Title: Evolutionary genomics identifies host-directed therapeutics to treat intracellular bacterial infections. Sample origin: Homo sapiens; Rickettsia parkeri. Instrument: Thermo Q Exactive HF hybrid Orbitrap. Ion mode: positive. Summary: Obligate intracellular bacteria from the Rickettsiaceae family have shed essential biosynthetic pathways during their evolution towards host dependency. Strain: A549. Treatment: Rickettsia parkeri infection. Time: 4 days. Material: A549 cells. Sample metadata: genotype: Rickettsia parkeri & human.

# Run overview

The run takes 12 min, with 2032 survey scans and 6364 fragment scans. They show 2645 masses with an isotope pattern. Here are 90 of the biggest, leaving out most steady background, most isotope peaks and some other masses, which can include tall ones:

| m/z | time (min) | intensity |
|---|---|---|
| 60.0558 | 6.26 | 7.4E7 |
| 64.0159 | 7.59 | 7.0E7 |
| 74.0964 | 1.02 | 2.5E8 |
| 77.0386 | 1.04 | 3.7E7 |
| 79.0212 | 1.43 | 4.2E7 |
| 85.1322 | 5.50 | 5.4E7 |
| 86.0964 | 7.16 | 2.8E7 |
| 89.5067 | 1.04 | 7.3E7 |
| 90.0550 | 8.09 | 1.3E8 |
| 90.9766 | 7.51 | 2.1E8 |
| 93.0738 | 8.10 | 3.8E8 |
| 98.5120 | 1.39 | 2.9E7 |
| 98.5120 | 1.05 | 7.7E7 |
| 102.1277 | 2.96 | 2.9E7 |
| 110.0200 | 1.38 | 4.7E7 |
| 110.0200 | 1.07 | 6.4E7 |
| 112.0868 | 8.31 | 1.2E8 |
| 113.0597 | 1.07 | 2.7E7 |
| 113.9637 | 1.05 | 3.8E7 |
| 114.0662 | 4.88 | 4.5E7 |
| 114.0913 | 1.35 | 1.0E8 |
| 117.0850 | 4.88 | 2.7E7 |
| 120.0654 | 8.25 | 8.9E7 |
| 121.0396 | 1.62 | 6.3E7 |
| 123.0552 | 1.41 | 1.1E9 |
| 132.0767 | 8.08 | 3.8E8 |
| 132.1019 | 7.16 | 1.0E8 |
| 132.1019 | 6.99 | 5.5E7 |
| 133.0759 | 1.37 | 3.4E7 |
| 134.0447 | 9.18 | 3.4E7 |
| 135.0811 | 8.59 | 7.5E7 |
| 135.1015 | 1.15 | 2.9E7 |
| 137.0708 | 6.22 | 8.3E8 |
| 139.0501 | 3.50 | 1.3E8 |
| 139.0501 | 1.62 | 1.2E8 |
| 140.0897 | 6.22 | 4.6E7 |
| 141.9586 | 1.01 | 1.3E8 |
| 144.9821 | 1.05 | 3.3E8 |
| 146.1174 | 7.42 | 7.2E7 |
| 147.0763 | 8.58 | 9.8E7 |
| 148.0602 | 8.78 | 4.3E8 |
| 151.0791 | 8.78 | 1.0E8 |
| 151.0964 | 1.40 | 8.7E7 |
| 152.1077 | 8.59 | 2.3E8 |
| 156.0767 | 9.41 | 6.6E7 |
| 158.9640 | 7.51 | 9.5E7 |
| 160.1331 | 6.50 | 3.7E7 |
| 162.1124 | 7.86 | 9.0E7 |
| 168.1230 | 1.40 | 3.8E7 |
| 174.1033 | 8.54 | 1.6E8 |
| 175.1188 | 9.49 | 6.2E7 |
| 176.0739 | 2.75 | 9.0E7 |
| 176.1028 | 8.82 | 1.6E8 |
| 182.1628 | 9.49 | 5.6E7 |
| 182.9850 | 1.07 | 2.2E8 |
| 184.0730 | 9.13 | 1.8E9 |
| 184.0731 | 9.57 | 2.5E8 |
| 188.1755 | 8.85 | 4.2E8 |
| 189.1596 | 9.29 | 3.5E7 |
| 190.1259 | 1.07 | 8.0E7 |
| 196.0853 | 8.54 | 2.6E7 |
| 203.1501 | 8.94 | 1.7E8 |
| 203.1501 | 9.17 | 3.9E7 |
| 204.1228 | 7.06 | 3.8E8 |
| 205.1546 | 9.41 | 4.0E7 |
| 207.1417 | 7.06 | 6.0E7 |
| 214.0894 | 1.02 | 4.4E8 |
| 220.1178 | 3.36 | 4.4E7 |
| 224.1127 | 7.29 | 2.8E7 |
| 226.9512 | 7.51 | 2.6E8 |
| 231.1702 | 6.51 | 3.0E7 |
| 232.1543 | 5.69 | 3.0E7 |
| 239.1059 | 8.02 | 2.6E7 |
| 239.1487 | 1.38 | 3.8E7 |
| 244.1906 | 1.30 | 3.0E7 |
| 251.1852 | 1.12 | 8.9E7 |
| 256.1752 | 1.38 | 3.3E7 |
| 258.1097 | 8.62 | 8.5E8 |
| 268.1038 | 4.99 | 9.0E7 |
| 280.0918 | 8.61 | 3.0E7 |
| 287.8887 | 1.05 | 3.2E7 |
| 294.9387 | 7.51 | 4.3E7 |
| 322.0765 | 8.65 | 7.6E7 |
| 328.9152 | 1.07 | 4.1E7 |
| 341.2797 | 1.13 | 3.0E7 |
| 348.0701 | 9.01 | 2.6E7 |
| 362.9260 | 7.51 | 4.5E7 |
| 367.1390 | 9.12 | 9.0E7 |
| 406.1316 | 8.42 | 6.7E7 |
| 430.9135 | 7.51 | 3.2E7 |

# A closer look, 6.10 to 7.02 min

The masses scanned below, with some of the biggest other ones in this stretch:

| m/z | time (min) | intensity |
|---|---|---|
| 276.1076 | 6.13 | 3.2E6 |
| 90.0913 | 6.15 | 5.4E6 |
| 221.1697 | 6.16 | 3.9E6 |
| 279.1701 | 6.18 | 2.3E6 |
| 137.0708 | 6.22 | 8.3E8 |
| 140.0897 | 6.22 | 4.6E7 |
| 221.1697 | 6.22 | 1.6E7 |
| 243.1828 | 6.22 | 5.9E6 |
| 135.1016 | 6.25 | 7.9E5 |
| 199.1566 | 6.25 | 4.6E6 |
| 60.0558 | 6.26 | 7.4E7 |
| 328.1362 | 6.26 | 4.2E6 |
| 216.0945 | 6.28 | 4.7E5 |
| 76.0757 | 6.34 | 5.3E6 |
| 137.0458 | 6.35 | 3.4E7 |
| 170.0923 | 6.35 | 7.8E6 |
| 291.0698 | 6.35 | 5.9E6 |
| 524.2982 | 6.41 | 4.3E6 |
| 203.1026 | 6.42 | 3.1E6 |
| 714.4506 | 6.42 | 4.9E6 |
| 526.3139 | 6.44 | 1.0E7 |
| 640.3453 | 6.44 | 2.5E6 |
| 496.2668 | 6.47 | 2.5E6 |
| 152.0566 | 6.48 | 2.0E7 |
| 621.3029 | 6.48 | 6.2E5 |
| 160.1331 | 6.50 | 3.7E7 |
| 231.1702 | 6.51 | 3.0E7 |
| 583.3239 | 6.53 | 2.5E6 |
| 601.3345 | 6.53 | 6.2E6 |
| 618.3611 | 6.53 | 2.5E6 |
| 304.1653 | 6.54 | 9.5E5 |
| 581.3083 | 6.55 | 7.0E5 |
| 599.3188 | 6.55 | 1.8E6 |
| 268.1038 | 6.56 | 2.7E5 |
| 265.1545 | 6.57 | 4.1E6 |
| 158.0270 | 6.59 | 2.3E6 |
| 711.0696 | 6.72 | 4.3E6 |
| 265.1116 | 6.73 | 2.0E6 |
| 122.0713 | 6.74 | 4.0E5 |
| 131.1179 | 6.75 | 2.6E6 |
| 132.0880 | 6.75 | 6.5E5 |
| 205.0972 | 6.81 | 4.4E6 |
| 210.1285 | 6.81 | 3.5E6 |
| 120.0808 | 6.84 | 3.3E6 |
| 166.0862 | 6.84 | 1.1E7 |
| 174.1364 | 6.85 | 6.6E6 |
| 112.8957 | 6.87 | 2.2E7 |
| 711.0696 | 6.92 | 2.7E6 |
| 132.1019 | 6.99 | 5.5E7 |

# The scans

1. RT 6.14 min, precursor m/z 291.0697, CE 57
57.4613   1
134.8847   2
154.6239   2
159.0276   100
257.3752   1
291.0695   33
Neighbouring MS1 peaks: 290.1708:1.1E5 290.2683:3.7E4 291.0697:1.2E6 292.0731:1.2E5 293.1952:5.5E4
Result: Best ion formula, uncertain: C10H12N4NaO5+. This scan alone may not settle the call. (p = 0.77).
Fragment ions: 159.0276 C5H4N4NaO+; 291.0695 C10H12N4NaO5+ (precursor)
Ranked candidates for C10H12N4O5 [M+Na]+: Inosine, O=c1nc[nH]c2c1ncn2C1OC(CO)C(O)C1O, p=0.26; other, p=0.74

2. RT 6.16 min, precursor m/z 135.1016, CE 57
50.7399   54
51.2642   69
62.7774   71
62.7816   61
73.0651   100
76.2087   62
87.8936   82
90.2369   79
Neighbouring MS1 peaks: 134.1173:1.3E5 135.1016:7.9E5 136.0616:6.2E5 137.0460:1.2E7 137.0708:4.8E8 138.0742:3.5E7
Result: Ion formula C6H15O3+; adduct and structure open. This scan alone may not settle the call. Some main peaks are unassigned, so the spectrum may be mixed.

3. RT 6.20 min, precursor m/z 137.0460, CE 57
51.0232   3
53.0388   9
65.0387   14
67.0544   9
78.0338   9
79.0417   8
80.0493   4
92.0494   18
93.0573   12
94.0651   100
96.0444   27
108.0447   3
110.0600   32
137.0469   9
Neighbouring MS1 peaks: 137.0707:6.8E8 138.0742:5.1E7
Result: Ion C5H5N4O+, likely [M+H]+ of C5H4N4O; structure open. The spectrum may be mixed.

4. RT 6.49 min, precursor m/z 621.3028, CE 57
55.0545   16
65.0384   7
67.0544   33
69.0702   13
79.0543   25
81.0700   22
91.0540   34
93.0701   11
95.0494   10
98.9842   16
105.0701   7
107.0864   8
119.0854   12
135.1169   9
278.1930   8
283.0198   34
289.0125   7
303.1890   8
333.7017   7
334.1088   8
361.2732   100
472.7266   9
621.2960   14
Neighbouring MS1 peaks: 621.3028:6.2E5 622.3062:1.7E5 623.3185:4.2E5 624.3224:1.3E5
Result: Tentatively the lipid LPI 20:4 (C29H49O12P, [M+H]+). (p = 0.51).
Fragment ions: 55.0545 C4H7+; 65.0384 C5H5+; 67.0544 C5H7+; 69.0702 C5H9+; 79.0543 C6H7+; 81.0700 C6H9+; 91.0540 C7H7+; 93.0701 C7H9+; 95.0494 C6H7O+; 98.9842 H4O4P+; 105.0701 C8H9+; 107.0864 C8H11+; 119.0854 C9H11+; 135.1169 C10H15+; 361.2732 C23H37O3+; 621.2960 C29H50O12P+ (precursor)

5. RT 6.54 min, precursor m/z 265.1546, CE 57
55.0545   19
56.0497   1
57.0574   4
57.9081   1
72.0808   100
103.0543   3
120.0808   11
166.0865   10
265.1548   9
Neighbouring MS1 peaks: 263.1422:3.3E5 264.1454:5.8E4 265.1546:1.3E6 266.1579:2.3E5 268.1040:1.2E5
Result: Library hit: Valylphenylalanine; C14H20N2O3; [M+H]+; CC(C)C(N)C(=O)NC(Cc1ccccc1)C(=O)O.
Fragment ions: 55.0545 C4H7+; 72.0808 C4H10N+ valine immonium; 103.0543 C8H7+; 120.0808 C8H10N+ phenylalanine immonium; 166.0865 C9H12NO2+ (piece *NC(Cc1ccccc1)C(=O)O); 265.1548 C14H21N2O3+ (precursor)

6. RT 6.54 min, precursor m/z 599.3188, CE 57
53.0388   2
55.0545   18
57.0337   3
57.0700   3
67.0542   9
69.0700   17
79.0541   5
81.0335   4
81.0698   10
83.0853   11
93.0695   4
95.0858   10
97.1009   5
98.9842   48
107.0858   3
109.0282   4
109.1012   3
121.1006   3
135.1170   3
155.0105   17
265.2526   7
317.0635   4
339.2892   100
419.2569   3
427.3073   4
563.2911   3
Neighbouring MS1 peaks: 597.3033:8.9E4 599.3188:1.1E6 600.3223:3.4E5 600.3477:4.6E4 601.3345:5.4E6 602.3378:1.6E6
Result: Lipid LPI 18:1 (C27H51O12P, [M+H]+); chains and positions are not fixed. (p = 0.95).
Fragment ions: 55.0545 C4H7+; 67.0542 C5H7+; 69.0700 C5H9+; 79.0541 C6H7+; 81.0335 C5H5O+; 81.0698 C6H9+; 83.0853 C6H11+; 93.0695 C7H9+; 95.0858 C7H11+; 97.1009 C7H13+; 98.9842 H4O4P+; 155.0105 C3H8O5P+; 265.2526 C18H33O+; 339.2892 C21H39O3+

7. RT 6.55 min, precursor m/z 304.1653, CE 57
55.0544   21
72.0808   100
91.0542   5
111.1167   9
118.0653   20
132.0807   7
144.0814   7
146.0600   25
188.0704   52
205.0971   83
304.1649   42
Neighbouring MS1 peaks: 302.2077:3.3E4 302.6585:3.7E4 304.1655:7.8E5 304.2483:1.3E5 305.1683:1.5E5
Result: Tentative: Val-trp (C16H21N3O3, [M+H]+), CC(C)C(N)C(=O)NC(Cc1c[nH]c2ccccc12)C(=O)O, or a close isomer.
Fragment ions: 55.0544 C4H7+; 72.0808 C4H10N+; 132.0807 C9H10N+; 144.0814 C10H10N+; 146.0600 C9H8NO+; 188.0704 C11H10NO2+; 205.0971 C11H13N2O2+ (C5H9NO lost); 304.1649 C16H22N3O3+ (precursor)

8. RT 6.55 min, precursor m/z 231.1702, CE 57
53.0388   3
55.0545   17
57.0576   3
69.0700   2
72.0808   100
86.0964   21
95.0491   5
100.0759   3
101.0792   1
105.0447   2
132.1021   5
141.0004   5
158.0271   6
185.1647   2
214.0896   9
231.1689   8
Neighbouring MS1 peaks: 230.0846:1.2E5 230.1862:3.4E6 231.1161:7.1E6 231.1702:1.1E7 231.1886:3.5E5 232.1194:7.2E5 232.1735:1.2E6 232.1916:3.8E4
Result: [M+H]+ of C11H22N2O3; a weak lead is Valylleucine, CC(C)CC(NC(=O)C(N)C(C)C)C(=O)O or something close to it. (p = 0.58).
Fragment ions: 55.0545 C4H7+; 72.0808 C4H10N+; 86.0964 C5H12N+; 95.0491 C6H7O+; 132.1021 C6H14NO2+ (C5H9NO lost); 231.1689 C11H23N2O3+ (precursor)

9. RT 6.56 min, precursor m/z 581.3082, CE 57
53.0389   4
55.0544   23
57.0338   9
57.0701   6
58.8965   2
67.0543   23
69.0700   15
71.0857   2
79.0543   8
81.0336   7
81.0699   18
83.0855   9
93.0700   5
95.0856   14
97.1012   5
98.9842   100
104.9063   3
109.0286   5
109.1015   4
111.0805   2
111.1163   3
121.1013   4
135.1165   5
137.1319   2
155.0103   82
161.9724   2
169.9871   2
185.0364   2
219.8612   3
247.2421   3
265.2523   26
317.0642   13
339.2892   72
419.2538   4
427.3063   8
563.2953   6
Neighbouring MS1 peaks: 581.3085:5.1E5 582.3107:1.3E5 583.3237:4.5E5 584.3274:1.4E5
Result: Appears at about the same time as scan 6, and together they fit one molecule, C27H51O12P, as [M+H]+ there and [M+H-H2O]+ here. Tentatively the lipid LPI 18:1 (C27H51O12P, [M+H-H2O]+). (p = 0.53).
Fragment ions: 53.0389 C4H5+; 55.0544 C4H7+; 57.0338 C3H5O+; 57.0701 C4H9+; 67.0543 C5H7+; 69.0700 C5H9+; 79.0543 C6H7+; 81.0336 C5H5O+; 81.0699 C6H9+; 83.0855 C6H11+; 93.0700 C7H9+; 95.0856 C7H11+; 97.1012 C7H13+; 98.9842 H4O4P+; 109.0286 C6H5O2+; 121.1013 C9H13+; 135.1165 C10H15+; 155.0103 C3H8O5P+; 265.2523 C18H33O+; 339.2892 C21H39O3+; 427.3063 C24H43O6+

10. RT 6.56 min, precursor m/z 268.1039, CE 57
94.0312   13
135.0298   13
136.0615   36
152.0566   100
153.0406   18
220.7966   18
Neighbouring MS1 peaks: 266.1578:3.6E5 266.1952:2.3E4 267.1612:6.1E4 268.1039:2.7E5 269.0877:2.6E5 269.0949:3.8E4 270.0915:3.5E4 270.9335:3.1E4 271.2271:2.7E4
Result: [M+H]+ of C10H13N5O4; best candidate, uncertain: 2'-Deoxyguanosine, N=c1nc(O)c2ncn(C3CC(O)C(CO)O3)c2[nH]1. (p = 0.56).
Fragment ions: 135.0298 C5H3N4O+; 136.0615 C5H6N5+; 152.0566 C5H6N5O+; 153.0406 C5H5N4O2+
Ranked candidates for C10H13N5O4 [M+H]+: 2'-Deoxyguanosine, N=c1nc(O)c2ncn(C3CC(O)C(CO)O3)c2[nH]1, p=0.56; other, p=0.44

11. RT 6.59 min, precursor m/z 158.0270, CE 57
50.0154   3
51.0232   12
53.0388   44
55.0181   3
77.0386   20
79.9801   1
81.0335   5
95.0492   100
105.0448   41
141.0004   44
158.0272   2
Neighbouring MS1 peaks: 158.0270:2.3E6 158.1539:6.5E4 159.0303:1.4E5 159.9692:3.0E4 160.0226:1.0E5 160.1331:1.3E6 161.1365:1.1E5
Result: [M+H]+ of Benzenesulfonamide (C6H7NO2S); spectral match. N=S(=O)(O)c1ccccc1.
Fragment ions: 51.0232 C4H3+; 53.0388 C4H5+; 55.0181 C3H3O+; 77.0386 C6H5+ phenyl; 81.0335 C5H5O+ (CH3NOS lost); 95.0492 C6H7O+ (HNOS lost); 141.0004 C6H5O2S+ (NH3 lost); 158.0272 C6H8NO2S+ (precursor)

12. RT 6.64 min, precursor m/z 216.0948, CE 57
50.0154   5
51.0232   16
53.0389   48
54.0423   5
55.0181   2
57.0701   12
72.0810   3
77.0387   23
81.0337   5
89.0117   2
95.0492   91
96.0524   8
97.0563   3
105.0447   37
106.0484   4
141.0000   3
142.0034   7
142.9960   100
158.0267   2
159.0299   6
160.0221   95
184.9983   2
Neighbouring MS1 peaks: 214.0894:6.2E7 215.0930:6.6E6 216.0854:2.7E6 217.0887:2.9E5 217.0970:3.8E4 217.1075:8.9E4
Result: Not annotated. The spectrum may be mixed.

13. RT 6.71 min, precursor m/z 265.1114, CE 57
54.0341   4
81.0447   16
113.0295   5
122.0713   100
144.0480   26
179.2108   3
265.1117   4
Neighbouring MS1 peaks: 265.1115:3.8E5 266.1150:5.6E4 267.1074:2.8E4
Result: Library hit: Thiamine; C12H17N4OS; [M]+; Cc1ncc(C[n+]2csc(CCO)c2C)c(=N)[nH]1.
Fragment ions: 54.0341 C3H4N+; 81.0447 C4H5N2+; 122.0713 C6H8N3+ (piece *Cc1cnc(C)[nH]c1=N); 144.0480 C6H10NOS+; 265.1117 C12H17N4OS+ (precursor)

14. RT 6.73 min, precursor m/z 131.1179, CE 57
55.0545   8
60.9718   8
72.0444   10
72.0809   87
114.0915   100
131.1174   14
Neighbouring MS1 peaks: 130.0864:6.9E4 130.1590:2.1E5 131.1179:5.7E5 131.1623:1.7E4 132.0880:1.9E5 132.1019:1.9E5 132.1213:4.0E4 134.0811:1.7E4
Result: C6H14N2O, seen as [M+H]+; assigned to N-acetylputrescine, CC(=O)NCCCCN. (p = 1.00).
Fragment ions: 55.0545 C4H7+ (C2H8N2O lost); 72.0444 C3H6NO+ (C3H9N lost); 72.0809 C4H10N+ (piece *CCCCN); 114.0915 C6H12NO+ (NH3 lost); 131.1174 C6H15N2O+ (precursor)
Ranked candidates for C6H14N2O [M+H]+: N-acetylputrescine, CC(=O)NCCCCN, p=1.00; other, p=0.00

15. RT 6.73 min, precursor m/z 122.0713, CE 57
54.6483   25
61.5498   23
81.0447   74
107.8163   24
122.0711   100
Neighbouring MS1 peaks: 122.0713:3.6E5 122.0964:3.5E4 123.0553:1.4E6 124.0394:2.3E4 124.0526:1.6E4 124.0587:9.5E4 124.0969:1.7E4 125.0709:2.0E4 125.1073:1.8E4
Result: Appears at about the same time as scan 13, which has this ion among its fragments, so it may be a piece formed before the scan. Going by this scan only: Ion formula C6H8N3+; adduct and structure open. This scan alone may not settle the call. (p = 0.98).
Fragment ions: 81.0447 C4H5N2+ (C2H3N lost); 122.0711 C6H8N3+ (precursor)

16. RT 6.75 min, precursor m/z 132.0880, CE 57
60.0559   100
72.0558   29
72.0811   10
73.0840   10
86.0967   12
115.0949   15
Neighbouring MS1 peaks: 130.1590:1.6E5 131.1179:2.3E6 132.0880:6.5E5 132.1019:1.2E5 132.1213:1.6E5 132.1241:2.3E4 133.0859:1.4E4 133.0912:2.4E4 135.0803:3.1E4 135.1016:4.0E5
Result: Ion C3H10N5O+, likely [M+H]+ of C3H9N5O; structure open. (p = 0.99).
Ranked candidates for C3H9N5O [M+H]+: (diaminomethylideneamino)methylurea, NC(=O)NCN=C(N)N, p=0.44; N=C(N)N(CO)C(=N)N (in silico), p=0.03; other, p=0.53

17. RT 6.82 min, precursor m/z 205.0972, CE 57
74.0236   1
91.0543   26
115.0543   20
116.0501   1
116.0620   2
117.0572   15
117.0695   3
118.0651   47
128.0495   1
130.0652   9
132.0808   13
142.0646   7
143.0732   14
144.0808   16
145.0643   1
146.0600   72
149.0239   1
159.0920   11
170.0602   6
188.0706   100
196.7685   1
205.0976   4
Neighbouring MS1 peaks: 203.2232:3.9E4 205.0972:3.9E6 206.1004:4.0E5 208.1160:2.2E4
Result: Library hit: Tryptophan; C11H12N2O2; [M+H]+; NC(Cc1c[nH]c2ccccc12)C(=O)O. Stereochemistry is not determined.
Fragment ions: 91.0543 C7H7+; 115.0543 C9H7+ (C2H6N2O2 lost); 117.0572 C8H7N+•; 118.0651 C8H8N+ (piece *c1c[nH]c2ccccc12); 130.0652 C9H8N+ indolylmethyl (quinolinium); 132.0808 C9H10N+ (piece *Cc1c[nH]c2ccccc12); 142.0646 C10H8N+ (CH5NO2 lost); 143.0732 C10H9N+•; 144.0808 C10H10N+ (CH3NO2 lost); 146.0600 C9H8NO+ (C2H5NO lost); 159.0920 C10H11N2+ tryptophan immonium; 170.0602 C11H8NO+ (H2O + NH3 lost); 188.0706 C11H10NO2+ (NH3 lost); 205.0976 C11H13N2O2+ (precursor)

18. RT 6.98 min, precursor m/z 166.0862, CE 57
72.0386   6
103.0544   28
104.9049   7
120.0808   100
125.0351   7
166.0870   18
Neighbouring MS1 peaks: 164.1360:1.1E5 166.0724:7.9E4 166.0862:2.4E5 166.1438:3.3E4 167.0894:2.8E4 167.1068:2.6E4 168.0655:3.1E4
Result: Ion C9H12NO2+, likely [M+H]+ of C9H11NO2; structure open. (p = 0.97).
Fragment ions: 103.0544 C8H7+ (CH5NO2 lost); 120.0808 C8H10N+ (CH2O2 lost); 166.0870 C9H12NO2+ (precursor)
Ranked candidates for C9H11NO2 [M+H]+: Phenylalanine, NC(Cc1ccccc1)C(=O)O, p=0.32; Atrolactamide, CC(O)(C(N)=O)c1ccccc1, p=0.03; other, p=0.65

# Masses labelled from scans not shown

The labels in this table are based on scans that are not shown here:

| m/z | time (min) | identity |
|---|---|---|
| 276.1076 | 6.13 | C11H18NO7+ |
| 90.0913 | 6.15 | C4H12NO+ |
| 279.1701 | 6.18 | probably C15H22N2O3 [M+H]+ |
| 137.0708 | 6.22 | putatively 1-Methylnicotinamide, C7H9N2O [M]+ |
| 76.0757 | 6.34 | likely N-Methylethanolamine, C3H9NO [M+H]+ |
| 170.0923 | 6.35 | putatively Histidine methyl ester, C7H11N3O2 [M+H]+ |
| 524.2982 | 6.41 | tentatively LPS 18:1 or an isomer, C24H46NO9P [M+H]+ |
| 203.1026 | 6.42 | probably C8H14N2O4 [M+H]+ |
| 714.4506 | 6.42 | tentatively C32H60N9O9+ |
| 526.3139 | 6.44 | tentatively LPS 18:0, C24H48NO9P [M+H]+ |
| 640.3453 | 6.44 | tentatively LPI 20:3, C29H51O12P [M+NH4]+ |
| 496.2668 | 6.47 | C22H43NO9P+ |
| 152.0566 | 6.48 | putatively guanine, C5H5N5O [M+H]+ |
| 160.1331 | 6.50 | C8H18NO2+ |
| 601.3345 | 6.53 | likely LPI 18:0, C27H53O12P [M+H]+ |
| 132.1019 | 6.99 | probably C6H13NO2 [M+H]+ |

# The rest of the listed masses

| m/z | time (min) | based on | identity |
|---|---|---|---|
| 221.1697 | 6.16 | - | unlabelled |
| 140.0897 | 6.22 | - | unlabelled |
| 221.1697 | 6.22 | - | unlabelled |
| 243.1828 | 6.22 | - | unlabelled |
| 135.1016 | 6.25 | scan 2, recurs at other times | probably C6H15O3+ (the spectrum may be mixed) (perhaps background, or a peak's tail) |
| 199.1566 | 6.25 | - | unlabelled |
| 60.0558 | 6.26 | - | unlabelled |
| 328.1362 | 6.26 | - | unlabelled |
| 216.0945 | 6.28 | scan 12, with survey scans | probably an isotope peak of 214.0990 |
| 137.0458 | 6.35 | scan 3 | probably C5H4N4O [M+H]+ (the spectrum may be mixed) |
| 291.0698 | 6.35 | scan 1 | tentatively C10H12N4NaO5+ |
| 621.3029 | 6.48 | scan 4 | tentatively LPI 20:4, C29H49O12P [M+H]+ |
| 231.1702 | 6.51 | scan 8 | tentatively Valylleucine or an isomer, C11H22N2O3 [M+H]+ |
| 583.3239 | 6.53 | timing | probably [M+H-H2O]+ of the molecule that gives 601.3345 (likely LPI 18:0) |
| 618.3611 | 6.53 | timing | probably [M+NH4]+ of the molecule that gives 601.3345 (likely LPI 18:0) |
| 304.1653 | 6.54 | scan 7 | tentatively Val-trp or an isomer, C16H21N3O3 [M+H]+ |
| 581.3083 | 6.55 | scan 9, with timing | probably [M+H-H2O]+ of the molecule that gives 599.3188 (LPI 18:1) |
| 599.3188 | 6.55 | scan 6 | LPI 18:1, C27H51O12P [M+H]+ |
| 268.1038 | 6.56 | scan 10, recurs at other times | tentatively 2'-Deoxyguanosine, C10H13N5O4 [M+H]+ (perhaps background, or a peak's tail) |
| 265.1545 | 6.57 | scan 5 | putatively Valylphenylalanine, C14H20N2O3 [M+H]+ |
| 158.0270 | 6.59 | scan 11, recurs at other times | putatively Benzenesulfonamide, C6H7NO2S [M+H]+ (perhaps background, or a peak's tail) |
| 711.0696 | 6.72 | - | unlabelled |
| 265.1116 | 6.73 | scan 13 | putatively Thiamine, C12H17N4OS [M]+ |
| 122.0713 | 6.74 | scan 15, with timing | C6H8N3+, probably an in-source fragment of the molecule that gives 265.1116 (putatively Thiamine) |
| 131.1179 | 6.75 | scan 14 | N-acetylputrescine, C6H14N2O [M+H]+ |
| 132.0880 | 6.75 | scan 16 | probably C3H9N5O [M+H]+ |
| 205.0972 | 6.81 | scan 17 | putatively Tryptophan, C11H12N2O2 [M+H]+ |
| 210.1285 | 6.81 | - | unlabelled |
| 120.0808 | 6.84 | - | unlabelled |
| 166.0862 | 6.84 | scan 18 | probably C9H11NO2 [M+H]+ |
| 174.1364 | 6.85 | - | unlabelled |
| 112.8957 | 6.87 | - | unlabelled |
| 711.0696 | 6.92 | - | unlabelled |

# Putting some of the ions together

- At 6.53 min, 3 masses probably come from one molecule, likely LPI 18:0 (C27H53O12P): 601.3345 [M+H]+, 618.3611 [M+NH4]+ and 583.3239 [M+H-H2O]+.
- At 6.55 min, 2 masses probably come from one molecule, LPI 18:1 (C27H51O12P): 599.3188 [M+H]+ and 581.3083 [M+H-H2O]+.
- At 6.73 min, 2 masses probably come from one molecule, putatively Thiamine (C12H17N4OS): 265.1116 [M]+ and 122.0713 fragment.